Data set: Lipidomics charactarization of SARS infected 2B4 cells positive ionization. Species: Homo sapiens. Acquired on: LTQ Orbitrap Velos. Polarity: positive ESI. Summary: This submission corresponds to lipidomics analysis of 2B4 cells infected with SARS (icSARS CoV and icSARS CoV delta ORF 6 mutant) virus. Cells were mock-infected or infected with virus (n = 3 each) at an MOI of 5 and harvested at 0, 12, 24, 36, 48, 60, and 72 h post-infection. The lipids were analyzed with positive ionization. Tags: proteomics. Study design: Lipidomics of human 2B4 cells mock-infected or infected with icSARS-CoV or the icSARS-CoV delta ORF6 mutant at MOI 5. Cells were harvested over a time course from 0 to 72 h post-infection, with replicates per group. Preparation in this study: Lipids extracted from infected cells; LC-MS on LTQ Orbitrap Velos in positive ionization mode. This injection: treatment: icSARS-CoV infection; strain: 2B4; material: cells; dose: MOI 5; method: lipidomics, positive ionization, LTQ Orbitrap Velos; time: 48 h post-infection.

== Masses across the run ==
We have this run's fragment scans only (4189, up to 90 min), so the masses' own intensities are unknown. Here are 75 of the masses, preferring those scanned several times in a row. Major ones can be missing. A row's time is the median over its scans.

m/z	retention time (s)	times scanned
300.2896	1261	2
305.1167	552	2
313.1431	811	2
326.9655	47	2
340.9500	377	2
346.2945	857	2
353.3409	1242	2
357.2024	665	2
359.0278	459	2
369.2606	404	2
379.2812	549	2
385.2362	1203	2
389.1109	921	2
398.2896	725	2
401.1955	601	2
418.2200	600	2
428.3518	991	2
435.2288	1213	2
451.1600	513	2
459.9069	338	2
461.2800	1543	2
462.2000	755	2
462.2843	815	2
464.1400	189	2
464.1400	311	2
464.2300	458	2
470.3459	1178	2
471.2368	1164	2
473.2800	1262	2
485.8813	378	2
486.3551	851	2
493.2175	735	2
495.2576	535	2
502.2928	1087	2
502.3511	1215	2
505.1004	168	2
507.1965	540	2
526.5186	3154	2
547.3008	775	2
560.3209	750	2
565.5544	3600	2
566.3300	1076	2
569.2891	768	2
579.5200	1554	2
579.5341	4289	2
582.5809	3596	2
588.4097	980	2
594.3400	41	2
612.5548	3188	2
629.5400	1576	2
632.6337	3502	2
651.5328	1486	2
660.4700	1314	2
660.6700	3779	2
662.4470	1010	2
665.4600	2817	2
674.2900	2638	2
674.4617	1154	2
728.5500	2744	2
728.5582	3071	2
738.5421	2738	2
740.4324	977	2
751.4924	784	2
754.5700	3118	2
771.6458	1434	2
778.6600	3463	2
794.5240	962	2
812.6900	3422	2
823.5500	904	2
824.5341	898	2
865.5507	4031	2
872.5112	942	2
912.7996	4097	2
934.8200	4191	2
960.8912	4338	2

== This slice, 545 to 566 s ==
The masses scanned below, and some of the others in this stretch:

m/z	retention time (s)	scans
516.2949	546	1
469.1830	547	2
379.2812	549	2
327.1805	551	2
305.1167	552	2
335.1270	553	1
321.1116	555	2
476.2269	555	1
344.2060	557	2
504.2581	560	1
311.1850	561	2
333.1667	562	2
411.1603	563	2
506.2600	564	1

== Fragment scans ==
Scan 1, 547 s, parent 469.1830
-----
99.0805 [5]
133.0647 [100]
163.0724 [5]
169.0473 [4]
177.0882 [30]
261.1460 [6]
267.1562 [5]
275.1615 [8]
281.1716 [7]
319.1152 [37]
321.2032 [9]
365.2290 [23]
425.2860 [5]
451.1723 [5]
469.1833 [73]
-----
Tentative composition C24H30NaO8+. A better scan would help confirm this.
Assigned peaks: m/z 99.0805 C6H11O+ | m/z 133.0647 C9H9O+ | m/z 163.0724 C8H12NaO2+ | m/z 169.0473 C6H10NaO4+ | m/z 177.0882 C9H14NaO2+ | m/z 261.1460 C14H22NaO3+ | m/z 267.1562 C13H24NaO4+ | m/z 275.1615 C15H24NaO3+ | m/z 319.1152 C15H20NaO6+ | m/z 451.1723 C24H28NaO7+ | m/z 469.1833 C24H30NaO8+ precursor

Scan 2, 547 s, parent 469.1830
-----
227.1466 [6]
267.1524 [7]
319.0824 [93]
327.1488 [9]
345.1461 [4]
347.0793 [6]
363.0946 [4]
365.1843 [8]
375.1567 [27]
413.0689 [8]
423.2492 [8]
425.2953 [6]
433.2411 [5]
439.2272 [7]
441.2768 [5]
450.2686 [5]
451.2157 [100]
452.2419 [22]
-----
Tentative composition C24H30NaO8+.

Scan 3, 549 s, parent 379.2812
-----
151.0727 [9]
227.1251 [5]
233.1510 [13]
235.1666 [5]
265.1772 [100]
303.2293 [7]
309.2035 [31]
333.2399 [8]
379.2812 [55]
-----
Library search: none. Tentative formulas, best first: C21H40NaO4+, score 0.22.

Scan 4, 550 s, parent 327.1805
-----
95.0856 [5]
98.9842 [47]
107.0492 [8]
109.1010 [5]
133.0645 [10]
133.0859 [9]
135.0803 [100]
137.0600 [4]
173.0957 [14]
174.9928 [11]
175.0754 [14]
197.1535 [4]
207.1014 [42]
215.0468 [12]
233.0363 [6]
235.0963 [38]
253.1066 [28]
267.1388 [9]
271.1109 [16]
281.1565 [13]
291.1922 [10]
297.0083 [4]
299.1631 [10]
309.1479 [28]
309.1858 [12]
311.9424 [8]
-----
Tentative composition C17H27O6+. A better scan would help confirm this.
Assigned peaks: m/z 95.0856 C7H11+ | m/z 107.0492 C7H7O+ | m/z 109.1010 C8H13+ | m/z 133.0645 C9H9O+ | m/z 133.0859 C6H13O3+ | m/z 135.0803 C9H11O+ | m/z 137.0600 C8H9O2+ | m/z 173.0957 C12H13O+ | m/z 175.0754 C11H11O2+ | m/z 197.1535 C12H21O2+ | m/z 207.1014 C12H15O3+ | m/z 253.1066 C13H17O5+

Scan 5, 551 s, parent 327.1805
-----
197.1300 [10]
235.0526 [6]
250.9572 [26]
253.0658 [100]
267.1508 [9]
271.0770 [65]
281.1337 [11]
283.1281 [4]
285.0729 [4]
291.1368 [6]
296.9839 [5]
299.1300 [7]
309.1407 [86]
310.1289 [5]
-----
Tentative composition C17H27O6+. A better scan would help confirm this. Much of the strong signal is not assigned to this ion.

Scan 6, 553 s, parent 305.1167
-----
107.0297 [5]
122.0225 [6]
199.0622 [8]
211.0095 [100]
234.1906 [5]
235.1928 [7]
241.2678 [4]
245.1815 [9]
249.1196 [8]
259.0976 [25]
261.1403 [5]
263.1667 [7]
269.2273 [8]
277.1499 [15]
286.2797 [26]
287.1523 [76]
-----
Tentative composition C20H17O3+. A better scan would help confirm this. Much of the strong signal is not assigned to this ion.

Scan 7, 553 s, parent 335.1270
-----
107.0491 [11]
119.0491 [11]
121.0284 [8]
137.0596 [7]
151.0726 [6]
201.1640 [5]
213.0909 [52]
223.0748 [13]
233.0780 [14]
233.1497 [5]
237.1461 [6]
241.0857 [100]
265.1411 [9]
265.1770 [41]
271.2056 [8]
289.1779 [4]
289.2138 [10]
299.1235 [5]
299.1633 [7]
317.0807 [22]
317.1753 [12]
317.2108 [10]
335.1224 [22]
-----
Tentative composition C21H19O4+.
Assigned peaks: m/z 107.0491 C7H7O+ | m/z 119.0491 C8H7O+ | m/z 121.0284 C7H5O2+ | m/z 137.0596 C8H9O2+ | m/z 213.0909 C14H13O2+ | m/z 223.0748 C15H11O2+ | m/z 241.0857 C15H13O3+

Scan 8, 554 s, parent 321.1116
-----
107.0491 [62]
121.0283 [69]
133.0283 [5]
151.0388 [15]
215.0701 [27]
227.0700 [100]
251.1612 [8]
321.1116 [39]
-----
Ion C20H17O4+, likely [M+H]+ of C20H16O4; structure open.
Assigned peaks: m/z 107.0491 C7H7O+ | m/z 121.0283 C7H5O2+ | m/z 133.0283 C8H5O2+ | m/z 151.0388 C8H7O3+ | m/z 215.0701 C13H11O3+ | m/z 227.0700 C14H11O3+ | m/z 321.1116 C20H17O4+ precursor

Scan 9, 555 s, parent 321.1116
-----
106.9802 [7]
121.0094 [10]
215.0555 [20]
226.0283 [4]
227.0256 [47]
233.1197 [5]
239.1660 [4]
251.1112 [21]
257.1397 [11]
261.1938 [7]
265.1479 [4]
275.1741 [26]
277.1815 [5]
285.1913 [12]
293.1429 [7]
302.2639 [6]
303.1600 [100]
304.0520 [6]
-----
The ion is C20H17O4+. A better scan would help confirm this. Much of the strong signal is not assigned to this ion.

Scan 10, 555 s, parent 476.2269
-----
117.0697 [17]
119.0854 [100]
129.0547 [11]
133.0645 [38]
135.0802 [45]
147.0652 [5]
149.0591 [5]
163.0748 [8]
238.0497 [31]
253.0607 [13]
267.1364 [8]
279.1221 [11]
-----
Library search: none. Tentative formulas, best first: C25H34NO8+, score 0.76. Assuming C25H34NO8+: assigned product ions: 279.1221 C15H19O5+, 267.1364 C18H19O2+, 238.0497 C14H8NO3+, 163.0748 C10H11O2+, 149.0591 C9H9O2+, 147.0652 C6H11O4+, 135.0802 C9H11O+, 133.0645 C9H9O+, 129.0547 C6H9O3+, 119.0854 C9H11+, 117.0697 C9H9+.

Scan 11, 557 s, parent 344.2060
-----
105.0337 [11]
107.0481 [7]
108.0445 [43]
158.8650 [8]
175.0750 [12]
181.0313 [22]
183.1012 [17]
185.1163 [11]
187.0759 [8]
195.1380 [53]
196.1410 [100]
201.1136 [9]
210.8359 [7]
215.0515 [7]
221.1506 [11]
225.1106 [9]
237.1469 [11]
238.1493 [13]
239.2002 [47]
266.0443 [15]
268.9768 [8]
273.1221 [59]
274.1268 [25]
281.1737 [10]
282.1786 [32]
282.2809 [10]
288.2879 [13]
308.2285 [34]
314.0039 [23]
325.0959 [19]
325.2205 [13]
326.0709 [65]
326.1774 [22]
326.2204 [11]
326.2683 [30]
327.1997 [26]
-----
Tentative composition C17H30NO6+. A better scan would help confirm this.

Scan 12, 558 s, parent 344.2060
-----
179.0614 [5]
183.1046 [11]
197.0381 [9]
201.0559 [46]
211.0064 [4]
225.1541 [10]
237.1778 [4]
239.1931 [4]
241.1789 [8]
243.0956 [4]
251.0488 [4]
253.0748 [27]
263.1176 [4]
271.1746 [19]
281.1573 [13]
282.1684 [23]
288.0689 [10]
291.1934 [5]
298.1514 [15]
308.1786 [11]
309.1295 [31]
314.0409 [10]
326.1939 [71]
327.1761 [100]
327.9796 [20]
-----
Tentative composition C17H30NO6+. A better scan would help confirm this.

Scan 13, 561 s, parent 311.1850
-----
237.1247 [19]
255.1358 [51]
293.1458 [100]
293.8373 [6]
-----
Tentative composition C17H27O5+. A better scan would help confirm this. Much of the strong signal is not assigned to this ion.

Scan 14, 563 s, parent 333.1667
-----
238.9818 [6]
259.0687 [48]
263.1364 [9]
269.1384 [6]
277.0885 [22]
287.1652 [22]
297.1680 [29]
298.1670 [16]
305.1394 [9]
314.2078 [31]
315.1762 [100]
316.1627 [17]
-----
Tentative composition C17H26NaO5+. A better scan would help confirm this. Much of the strong signal is not assigned to this ion.

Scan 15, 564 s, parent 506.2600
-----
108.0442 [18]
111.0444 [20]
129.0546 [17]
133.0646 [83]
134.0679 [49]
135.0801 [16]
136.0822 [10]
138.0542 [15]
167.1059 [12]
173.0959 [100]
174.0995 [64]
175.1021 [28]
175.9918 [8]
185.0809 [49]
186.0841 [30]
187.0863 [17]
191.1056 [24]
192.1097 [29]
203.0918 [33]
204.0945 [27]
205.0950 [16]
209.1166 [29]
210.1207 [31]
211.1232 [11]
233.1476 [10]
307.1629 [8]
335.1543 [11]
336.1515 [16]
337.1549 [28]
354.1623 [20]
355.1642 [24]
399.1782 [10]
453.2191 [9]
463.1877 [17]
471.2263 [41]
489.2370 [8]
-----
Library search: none. Formula: undetermined. Small ions: 129.0546 C6H9O3+, 111.0444 C6H7O2+.

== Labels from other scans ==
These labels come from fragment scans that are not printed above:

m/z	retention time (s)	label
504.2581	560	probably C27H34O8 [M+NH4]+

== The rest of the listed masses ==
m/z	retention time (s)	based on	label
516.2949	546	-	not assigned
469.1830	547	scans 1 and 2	tentatively C24H30NaO8+
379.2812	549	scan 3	not assigned
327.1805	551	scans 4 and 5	tentatively C17H27O6+
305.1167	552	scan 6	tentatively C20H17O3+ (the spectrum may be mixed)
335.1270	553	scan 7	tentatively C21H19O4+
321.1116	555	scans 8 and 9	probably C20H16O4 [M+H]+
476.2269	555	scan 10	not assigned
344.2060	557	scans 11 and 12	tentatively C17H30NO6+
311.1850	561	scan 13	tentatively C17H27O5+ (the spectrum may be mixed)
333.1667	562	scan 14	tentatively C17H26NaO5+ (the spectrum may be mixed)
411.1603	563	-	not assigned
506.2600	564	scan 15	not assigned